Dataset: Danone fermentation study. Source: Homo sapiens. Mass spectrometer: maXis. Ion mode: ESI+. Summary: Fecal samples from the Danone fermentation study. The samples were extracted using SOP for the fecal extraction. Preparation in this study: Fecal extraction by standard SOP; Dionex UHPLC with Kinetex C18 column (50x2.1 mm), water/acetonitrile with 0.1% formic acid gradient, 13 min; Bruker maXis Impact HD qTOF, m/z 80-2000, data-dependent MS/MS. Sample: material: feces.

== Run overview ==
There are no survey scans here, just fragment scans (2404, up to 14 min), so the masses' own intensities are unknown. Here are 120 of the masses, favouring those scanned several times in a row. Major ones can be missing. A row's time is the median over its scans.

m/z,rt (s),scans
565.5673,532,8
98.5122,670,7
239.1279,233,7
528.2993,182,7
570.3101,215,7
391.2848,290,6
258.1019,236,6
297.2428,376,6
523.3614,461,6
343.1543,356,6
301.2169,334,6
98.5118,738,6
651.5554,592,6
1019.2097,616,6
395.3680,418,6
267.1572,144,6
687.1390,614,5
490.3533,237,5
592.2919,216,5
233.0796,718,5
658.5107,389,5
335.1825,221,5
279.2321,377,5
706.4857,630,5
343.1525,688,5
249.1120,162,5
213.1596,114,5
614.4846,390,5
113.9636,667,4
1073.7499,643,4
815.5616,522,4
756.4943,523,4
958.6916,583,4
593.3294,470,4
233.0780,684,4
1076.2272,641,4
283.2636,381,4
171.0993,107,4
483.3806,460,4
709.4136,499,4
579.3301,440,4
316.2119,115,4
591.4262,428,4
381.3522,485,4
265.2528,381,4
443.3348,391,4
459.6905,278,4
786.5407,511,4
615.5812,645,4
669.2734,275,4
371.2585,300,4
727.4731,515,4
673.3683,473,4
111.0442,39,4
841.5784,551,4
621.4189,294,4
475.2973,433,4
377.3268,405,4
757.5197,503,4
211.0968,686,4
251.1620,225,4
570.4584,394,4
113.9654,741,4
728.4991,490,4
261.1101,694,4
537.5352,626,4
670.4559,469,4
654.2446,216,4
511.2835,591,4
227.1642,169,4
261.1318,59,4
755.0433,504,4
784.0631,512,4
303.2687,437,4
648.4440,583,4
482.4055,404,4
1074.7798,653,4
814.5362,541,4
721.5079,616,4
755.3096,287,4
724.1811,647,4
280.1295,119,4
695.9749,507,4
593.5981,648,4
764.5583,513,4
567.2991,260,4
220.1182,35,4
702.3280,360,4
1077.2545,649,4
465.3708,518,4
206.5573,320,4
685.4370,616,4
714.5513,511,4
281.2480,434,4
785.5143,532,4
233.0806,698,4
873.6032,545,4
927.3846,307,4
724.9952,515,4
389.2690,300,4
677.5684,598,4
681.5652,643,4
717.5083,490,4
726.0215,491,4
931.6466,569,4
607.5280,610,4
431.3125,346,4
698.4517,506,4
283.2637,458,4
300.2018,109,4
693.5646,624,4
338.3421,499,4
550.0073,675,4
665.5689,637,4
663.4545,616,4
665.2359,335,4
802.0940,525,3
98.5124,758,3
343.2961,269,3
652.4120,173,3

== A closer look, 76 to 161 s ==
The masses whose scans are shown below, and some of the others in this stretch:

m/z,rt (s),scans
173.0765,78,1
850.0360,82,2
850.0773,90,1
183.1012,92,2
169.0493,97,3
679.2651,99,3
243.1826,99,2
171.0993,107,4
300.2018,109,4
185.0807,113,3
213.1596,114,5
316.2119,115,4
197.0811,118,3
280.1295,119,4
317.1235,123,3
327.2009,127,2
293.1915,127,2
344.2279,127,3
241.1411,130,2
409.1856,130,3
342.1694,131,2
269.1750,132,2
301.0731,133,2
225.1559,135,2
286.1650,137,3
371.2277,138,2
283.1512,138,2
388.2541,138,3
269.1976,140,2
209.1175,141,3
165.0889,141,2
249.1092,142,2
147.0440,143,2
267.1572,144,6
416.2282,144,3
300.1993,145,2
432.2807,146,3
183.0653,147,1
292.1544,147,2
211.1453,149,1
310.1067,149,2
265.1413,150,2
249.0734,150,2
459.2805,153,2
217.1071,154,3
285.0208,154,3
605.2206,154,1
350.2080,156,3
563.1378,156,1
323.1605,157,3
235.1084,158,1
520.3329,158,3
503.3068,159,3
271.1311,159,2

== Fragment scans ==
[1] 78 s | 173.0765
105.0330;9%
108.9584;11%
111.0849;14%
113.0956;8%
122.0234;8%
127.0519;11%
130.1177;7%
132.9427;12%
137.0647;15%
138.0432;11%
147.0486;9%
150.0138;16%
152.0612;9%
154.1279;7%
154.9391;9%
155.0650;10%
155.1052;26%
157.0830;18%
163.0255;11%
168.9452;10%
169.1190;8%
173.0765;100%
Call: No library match. Formula: undetermined. Mass differences fit H2O to 155.0650.

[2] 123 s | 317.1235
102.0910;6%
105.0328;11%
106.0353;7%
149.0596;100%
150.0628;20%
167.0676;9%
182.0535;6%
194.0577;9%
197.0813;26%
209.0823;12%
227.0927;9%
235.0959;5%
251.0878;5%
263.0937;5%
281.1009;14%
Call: Composition C14H21O8+; not identified further. May be an in-source fragment. Confidence 0.91.
Fragment ions:
- 281.1009 C14H17O6+ (loss of 2 H2O)
- 235.0959 C13H15O4+
- 197.0813 C10H13O4+
- 149.0596 C9H9O2+
- 105.0328 C7H5O+

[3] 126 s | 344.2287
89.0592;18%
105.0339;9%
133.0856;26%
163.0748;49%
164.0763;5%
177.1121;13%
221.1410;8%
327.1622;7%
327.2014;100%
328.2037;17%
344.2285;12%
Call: Best structure, with high confidence: heptaethylene glycol, OCCOCCOCCOCCOCCOCCOCCO (C14H30O8, [M+NH4]+). Confidence 0.91. Likely class: Organooxygen compounds.
Possible structures for C14H30O8 [M+NH4]+ (probability):
- heptaethylene glycol, OCCOCCOCCOCCOCCOCCOCCO 0.91
- other 0.09
Fragment ions:
- 344.2285 C14H34NO8+ (precursor)
- 327.2014 C14H31O8+ (loss of NH3)
- 177.1121 C8H17O4+ (piece *CCOCCOCCOCCO)
- 163.0748 C10H11O2+
- 133.0856 C6H13O3+ (piece *CCOCCOCCO)
- 105.0339 C7H5O+
- 89.0592 C4H9O2+ (piece *CCOCCO)

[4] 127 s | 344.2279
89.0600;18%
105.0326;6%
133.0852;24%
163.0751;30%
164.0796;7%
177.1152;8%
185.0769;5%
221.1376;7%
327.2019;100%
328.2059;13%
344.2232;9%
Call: Best structure, with high confidence: heptaethylene glycol, OCCOCCOCCOCCOCCOCCOCCO (C14H30O8, [M+NH4]+). Confidence 0.91. Likely class: Organooxygen compounds.
Possible structures for C14H30O8 [M+NH4]+ (probability):
- heptaethylene glycol, OCCOCCOCCOCCOCCOCCOCCO 0.91
- other 0.09
Fragment ions:
- 327.2019 C14H31O8+ (loss of NH3)
- 163.0751 C10H11O2+
- 133.0852 C6H13O3+ (piece *CCOCCOCCO)
- 105.0326 C7H5O+
- 89.0600 C4H9O2+ (piece *CCOCCO)

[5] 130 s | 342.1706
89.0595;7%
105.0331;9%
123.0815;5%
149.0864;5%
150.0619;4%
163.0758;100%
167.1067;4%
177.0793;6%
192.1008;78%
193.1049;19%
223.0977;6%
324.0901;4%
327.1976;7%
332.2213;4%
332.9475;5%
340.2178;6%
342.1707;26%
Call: Composition C20H24NO4+; not identified further. Confidence 0.98.
Fragment ions:
- 342.1707 C20H24NO4+ (precursor)
- 167.1067 C10H15O2+
- 163.0758 C10H11O2+
- 105.0331 C7H5O+

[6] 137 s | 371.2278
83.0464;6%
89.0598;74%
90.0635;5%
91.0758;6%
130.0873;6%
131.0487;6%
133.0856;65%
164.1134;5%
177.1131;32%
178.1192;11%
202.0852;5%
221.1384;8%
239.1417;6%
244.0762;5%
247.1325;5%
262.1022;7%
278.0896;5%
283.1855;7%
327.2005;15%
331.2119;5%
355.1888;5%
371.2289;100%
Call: Composition C16H35O9+; not identified further. Confidence 0.93.
Fragment ions:
- 371.2289 C16H35O9+ (precursor)
- 327.2005 C14H31O8+ (loss of C2H4O)
- 221.1384 C10H21O5+
- 133.0856 C6H13O3+
- 131.0487 C9H7O+
- 91.0758 C4H11O2+
- 89.0598 C4H9O2+

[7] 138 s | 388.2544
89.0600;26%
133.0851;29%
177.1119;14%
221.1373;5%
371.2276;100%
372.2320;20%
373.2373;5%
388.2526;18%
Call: [M+NH4]+ of C16H34O9, probably Octaethylene glycol, OCCOCCOCCOCCOCCOCCOCCOCCO. Confidence 0.90. Likely class: Organooxygen compounds.
Possible structures for C16H34O9 [M+NH4]+ (probability):
- Octaethylene glycol, OCCOCCOCCOCCOCCOCCOCCOCCO 0.90
- other 0.10
Fragment ions:
- 388.2526 C16H38NO9+ (precursor)
- 371.2276 C16H35O9+ (loss of NH3)
- 177.1119 C8H17O4+ (piece *CCOCCOCCOCCO)
- 133.0851 C6H13O3+ (piece *CCOCCOCCO)
- 89.0600 C4H9O2+ (piece *CCOCCO)

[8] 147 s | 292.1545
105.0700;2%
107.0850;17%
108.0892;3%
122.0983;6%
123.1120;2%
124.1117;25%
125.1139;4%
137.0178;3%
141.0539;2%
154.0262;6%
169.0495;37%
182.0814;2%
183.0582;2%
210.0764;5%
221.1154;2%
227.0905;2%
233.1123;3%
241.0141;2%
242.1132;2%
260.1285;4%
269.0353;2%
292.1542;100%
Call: Composition C16H22NO4+; not identified further. Confidence 0.99.
Fragment ions:
- 292.1542 C16H22NO4+ (precursor)
- 260.1285 C15H18NO3+ (loss of CH4O)
- 210.0764 C10H12NO4+ (loss of C6H10)
- 182.0814 C9H12NO3+
- 169.0495 C8H9O4+
- 154.0262 C7H6O4+•
- 141.0539 C7H9O3+
- 124.1117 C8H14N+
- 107.0850 C8H11+
- 105.0700 C8H9+

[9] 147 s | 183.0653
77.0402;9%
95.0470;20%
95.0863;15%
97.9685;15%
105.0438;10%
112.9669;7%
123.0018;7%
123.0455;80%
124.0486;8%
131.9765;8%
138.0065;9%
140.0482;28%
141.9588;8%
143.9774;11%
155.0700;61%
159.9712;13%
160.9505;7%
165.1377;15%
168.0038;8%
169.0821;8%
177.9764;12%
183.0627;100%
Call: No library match. Formula: undetermined. Mass differences fit CO to 155.0700, C2H7N to 138.0065. Low-mass fragments fit 155.0700 C8H11O3+.

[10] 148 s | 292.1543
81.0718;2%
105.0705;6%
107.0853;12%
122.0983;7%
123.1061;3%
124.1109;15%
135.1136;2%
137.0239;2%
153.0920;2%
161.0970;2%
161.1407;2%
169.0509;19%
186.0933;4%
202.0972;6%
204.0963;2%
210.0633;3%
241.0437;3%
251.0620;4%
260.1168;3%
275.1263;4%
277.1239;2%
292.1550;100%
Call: Ion formula probably C16H22NO4+.

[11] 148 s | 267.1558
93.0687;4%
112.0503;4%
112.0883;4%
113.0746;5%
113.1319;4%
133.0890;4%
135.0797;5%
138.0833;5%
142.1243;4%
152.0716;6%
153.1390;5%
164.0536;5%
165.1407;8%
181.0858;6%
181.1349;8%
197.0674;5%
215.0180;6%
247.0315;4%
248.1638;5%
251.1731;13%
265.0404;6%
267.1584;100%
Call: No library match. Formula: undetermined. Low-mass fragments fit 112.0503 C4H6N3O+.

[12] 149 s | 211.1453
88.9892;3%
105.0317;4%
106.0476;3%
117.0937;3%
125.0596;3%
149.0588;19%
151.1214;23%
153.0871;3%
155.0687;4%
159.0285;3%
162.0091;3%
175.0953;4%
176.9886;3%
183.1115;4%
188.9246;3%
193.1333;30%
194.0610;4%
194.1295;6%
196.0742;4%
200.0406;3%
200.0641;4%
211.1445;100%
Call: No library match. Formula: undetermined. Low-mass fragments fit 125.0596 C7H9O2+.

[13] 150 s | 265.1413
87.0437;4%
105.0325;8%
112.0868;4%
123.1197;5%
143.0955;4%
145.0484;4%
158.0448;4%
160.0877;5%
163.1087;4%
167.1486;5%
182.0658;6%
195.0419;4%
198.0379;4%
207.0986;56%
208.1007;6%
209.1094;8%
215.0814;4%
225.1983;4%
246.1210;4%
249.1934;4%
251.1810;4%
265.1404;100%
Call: Ion formula probably C13H22NaO4+. Confidence 0.57.
Fragment ions:
- 265.1404 C13H22NaO4+ (precursor)
- 207.0986 C10H16NaO3+ (loss of C3H6O)
- 163.1087 C9H16NaO+
- 105.0325 C7H5O+
- 87.0437 C4H7O2+

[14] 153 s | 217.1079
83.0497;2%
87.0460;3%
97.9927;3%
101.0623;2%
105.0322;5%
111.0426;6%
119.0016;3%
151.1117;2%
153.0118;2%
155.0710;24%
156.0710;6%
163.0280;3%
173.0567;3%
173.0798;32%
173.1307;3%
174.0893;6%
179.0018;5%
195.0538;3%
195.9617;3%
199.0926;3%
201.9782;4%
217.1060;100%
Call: Ion formula probably C10H17O5+. A better scan would help confirm this. Confidence 0.75.
Fragment ions:
- 217.1060 C10H17O5+ (precursor)
- 173.0798 C8H13O4+ (loss of C2H4O)
- 155.0710 C8H11O3+ (loss of C2H6O2)
- 83.0497 C5H7O+

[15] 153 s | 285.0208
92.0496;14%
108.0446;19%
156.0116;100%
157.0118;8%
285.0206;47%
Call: Best structure, with high confidence: Sulfachloropyridazine, Nc1ccc(S(=O)(=O)Nc2ccc(Cl)nn2)cc1 (C10H9ClN4O2S, [M+H]+). Confidence 0.91. Likely class: Benzene and substituted derivatives.
Possible structures for C10H9ClN4O2S [M+H]+ (probability):
- Sulfachloropyridazine, Nc1ccc(S(=O)(=O)Nc2ccc(Cl)nn2)cc1 0.91
- Sulfaclozine, Nc1ccc(S(=O)(=O)Nc2cncc(Cl)n2)cc1 0.04
- other 0.05
Fragment ions:
- 285.0206 C10H10ClN4O2S+ (precursor)
- 156.0116 C6H6NO2S+ (piece *S(=O)(=O)c1ccc(N)cc1)
- 108.0446 C6H6NO+
- 92.0496 C6H6N+ (piece *c1ccc(N)cc1)

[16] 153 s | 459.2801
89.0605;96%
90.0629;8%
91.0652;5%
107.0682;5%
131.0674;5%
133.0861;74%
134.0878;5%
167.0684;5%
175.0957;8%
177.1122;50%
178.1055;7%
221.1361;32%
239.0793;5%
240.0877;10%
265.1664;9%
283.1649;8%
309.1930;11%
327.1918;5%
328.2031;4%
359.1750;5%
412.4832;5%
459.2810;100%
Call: [M+H]+ of C20H42O11, probably decaethylene glycol, OCCOCCOCCOCCOCCOCCOCCOCCOCCOCCO. Confidence 0.82. Likely class: Organooxygen compounds.
Possible structures for C20H42O11 [M+H]+ (probability):
- decaethylene glycol, OCCOCCOCCOCCOCCOCCOCCOCCOCCOCCO 0.82
- other 0.18
Fragment ions:
- 459.2810 C20H43O11+ (precursor)
- 177.1122 C8H17O4+ (piece *CCOCCOCCOCCO)
- 175.0957 C8H15O4+
- 133.0861 C6H13O3+ (piece *CCOCCOCCO)
- 89.0605 C4H9O2+ (piece *CCOCCO)

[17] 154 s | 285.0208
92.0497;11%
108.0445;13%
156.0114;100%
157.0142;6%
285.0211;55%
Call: Best structure, with high confidence: Sulfachloropyridazine, Nc1ccc(S(=O)(=O)Nc2ccc(Cl)nn2)cc1 (C10H9ClN4O2S, [M+H]+). Confidence 0.91. Likely class: Benzene and substituted derivatives.
Possible structures for C10H9ClN4O2S [M+H]+ (probability):
- Sulfachloropyridazine, Nc1ccc(S(=O)(=O)Nc2ccc(Cl)nn2)cc1 0.91
- Sulfaclozine, Nc1ccc(S(=O)(=O)Nc2cncc(Cl)n2)cc1 0.04
- other 0.05
Fragment ions:
- 285.0211 C10H10ClN4O2S+ (precursor)
- 156.0114 C6H6NO2S+ (piece *S(=O)(=O)c1ccc(N)cc1)
- 108.0445 C6H6NO+
- 92.0497 C6H6N+ (piece *c1ccc(N)cc1)

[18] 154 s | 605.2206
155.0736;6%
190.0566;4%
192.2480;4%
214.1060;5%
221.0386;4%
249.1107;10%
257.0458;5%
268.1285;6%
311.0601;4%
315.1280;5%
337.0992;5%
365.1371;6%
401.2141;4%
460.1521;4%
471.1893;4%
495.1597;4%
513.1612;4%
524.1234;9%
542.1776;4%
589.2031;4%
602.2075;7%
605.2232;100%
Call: Ion formula probably C28H38NaO13+. A better scan would help confirm this.

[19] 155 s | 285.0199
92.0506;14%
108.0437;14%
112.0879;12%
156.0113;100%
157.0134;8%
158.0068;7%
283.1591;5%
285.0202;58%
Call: [M+H]+ of C10H9ClN4O2S; best candidate, uncertain: Sulfachloropyridazine, Nc1ccc(S(=O)(=O)Nc2ccc(Cl)nn2)cc1. Confidence 0.67. Likely class: Benzene and substituted derivatives. A better scan would help confirm this.
Possible structures for C10H9ClN4O2S [M+H]+ (probability):
- Sulfachloropyridazine, Nc1ccc(S(=O)(=O)Nc2ccc(Cl)nn2)cc1 0.67
- Sulfaclozine, Nc1ccc(S(=O)(=O)Nc2cncc(Cl)n2)cc1 0.12
- other 0.21
Fragment ions:
- 285.0202 C10H10ClN4O2S+ (precursor)
- 156.0113 C6H6NO2S+
- 108.0437 C6H6NO+

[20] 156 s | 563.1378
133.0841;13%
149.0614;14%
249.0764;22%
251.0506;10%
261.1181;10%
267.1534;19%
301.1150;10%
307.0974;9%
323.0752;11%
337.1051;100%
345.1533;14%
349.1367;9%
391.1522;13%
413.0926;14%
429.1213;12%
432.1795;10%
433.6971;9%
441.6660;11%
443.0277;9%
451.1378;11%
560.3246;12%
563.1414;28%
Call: Ion formula probably C24H28NaO14+. A better scan would help confirm this. Confidence 0.87.
Fragment ions:
- 563.1414 C24H28NaO14+ (precursor)
- 413.0926 C14H21O14+
- 345.1533 C16H25O8+
- 337.1051 C18H18NaO5+
- 323.0752 C15H15O8+
- 249.0764 C13H13O5+

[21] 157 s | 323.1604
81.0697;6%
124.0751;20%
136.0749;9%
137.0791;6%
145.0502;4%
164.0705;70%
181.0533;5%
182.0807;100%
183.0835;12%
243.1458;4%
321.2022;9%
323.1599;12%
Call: Ion formula probably C16H23N2O5+. Confidence 0.51.
Fragment ions:
- 323.1599 C16H23N2O5+ (precursor)
- 182.0807 C9H12NO3+
- 164.0705 C9H10NO2+
- 145.0502 C6H9O4+
- 136.0749 C8H10NO+
- 124.0751 C7H10NO+
- 81.0697 C6H9+

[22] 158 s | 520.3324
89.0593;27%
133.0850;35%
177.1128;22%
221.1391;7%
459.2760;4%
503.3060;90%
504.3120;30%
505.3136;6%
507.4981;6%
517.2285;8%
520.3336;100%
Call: [M+NH4]+ of C22H46O12, probably undecaethylene glycol, OCCOCCOCCOCCOCCOCCOCCOCCOCCOCCOCCO. Confidence 0.84. Likely class: Organooxygen compounds.
Possible structures for C22H46O12 [M+NH4]+ (probability):
- undecaethylene glycol, OCCOCCOCCOCCOCCOCCOCCOCCOCCOCCOCCO 0.84
- other 0.16
Fragment ions:
- 520.3336 C22H50NO12+ (precursor)
- 503.3060 C22H47O12+ (loss of NH3)
- 221.1391 C10H21O5+ (piece *CCOCCOCCOCCOCCO)
- 177.1128 C8H17O4+ (piece *CCOCCOCCOCCO)
- 133.0850 C6H13O3+ (piece *CCOCCOCCO)
- 89.0593 C4H9O2+ (piece *CCOCCO)

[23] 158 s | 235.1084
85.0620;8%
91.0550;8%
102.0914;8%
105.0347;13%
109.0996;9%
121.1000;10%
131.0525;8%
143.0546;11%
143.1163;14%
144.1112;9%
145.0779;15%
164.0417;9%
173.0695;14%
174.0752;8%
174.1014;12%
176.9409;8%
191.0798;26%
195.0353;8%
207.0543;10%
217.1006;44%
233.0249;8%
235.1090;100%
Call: Composition C12H15N2O3+; not identified further. A better scan would help confirm this.

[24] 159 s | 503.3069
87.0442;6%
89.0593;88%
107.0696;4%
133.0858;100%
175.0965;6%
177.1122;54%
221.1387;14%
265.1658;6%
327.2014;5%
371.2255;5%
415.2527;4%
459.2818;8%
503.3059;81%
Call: Elutes with scan 22, and together they fit one molecule, C22H46O12, as [M+NH4]+ there and [M+H]+ here. Level 2: undecaethylene glycol | C22H46O12 | [M+H]+ | OCCOCCOCCOCCOCCOCCOCCOCCOCCOCCOCCO. Belongs to Organic oxygen compounds > Organooxygen compounds.
Fragment ions:
- 503.3059 C22H47O12+ (precursor)
- 327.2014 C14H31O8+ (piece *OCCOCCOCCOCCOCCOCCOCCO)
- 221.1387 C10H21O5+ (piece *CCOCCOCCOCCOCCO)
- 177.1122 C8H17O4+ (piece *CCOCCOCCOCCO)
- 175.0965 C8H15O4+
- 133.0858 C6H13O3+ (piece *CCOCCOCCO)
- 107.0696 C4H11O3+ (piece *OCCOCCO)
- 89.0593 C4H9O2+ (piece *CCOCCO)
- 87.0442 C4H7O2+

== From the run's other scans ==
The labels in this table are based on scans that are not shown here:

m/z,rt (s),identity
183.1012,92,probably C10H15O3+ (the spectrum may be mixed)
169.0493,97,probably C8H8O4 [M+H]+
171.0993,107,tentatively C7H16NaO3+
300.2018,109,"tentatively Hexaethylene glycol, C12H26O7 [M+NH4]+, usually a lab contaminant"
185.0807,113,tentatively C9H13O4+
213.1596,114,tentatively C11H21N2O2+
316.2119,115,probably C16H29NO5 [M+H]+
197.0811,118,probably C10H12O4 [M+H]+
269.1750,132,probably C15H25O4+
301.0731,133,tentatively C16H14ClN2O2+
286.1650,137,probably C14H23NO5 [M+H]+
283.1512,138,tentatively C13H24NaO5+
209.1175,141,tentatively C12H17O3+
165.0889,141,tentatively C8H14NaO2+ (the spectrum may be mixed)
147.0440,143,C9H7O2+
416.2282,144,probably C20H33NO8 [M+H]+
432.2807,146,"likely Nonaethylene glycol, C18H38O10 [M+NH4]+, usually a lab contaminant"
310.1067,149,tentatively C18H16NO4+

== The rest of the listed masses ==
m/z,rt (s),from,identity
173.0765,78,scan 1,unassigned
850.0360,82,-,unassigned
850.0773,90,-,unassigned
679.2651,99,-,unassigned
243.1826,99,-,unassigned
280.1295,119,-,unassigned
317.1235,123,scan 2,probably C14H21O8+
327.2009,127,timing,"probably [M+H]+ of the molecule that gives 344.2279 (heptaethylene glycol), usually a lab contaminant"
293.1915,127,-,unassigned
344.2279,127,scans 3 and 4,"heptaethylene glycol, C14H30O8 [M+NH4]+, usually a lab contaminant"
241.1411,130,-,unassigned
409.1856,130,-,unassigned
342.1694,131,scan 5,C20H24NO4+
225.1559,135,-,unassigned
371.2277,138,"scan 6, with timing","probably [M+H]+ of the molecule that gives 388.2541 (likely Octaethylene glycol), usually a lab contaminant"
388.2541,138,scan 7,"likely Octaethylene glycol, C16H34O9 [M+NH4]+, usually a lab contaminant"
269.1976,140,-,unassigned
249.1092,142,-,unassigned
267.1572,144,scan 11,unassigned
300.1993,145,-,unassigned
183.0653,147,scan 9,unassigned
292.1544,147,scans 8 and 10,C16H22NO4+
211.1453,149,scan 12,unassigned
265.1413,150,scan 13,tentatively C13H22NaO4+
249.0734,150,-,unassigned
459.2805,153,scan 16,"likely decaethylene glycol, C20H42O11 [M+H]+, usually a lab contaminant"
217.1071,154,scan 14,tentatively C10H17O5+
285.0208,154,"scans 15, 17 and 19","Sulfachloropyridazine, C10H9ClN4O2S [M+H]+, often an added standard"
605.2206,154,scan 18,tentatively C28H38NaO13+
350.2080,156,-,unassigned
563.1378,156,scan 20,tentatively C24H28NaO14+
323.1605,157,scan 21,tentatively C16H23N2O5+
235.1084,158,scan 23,probably C12H15N2O3+
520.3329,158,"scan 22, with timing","probably [M+NH4]+ of the molecule that gives 503.3068 (putatively undecaethylene glycol), usually a lab contaminant"
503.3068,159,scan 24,"putatively undecaethylene glycol, C22H46O12 [M+H]+, usually a lab contaminant"
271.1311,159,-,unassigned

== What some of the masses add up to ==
- At 127 s, 2 masses probably come from one molecule, heptaethylene glycol (C14H30O8), usually a lab contaminant: 344.2279 [M+NH4]+ and 327.2009 [M+H]+.
- At 138 s, 2 masses probably come from one molecule, likely Octaethylene glycol (C16H34O9), usually a lab contaminant: 388.2541 [M+NH4]+ and 371.2277 [M+H]+.
- At 159 s, 2 masses probably come from one molecule, putatively undecaethylene glycol (C22H46O12), usually a lab contaminant: 503.3068 [M+H]+ and 520.3329 [M+NH4]+.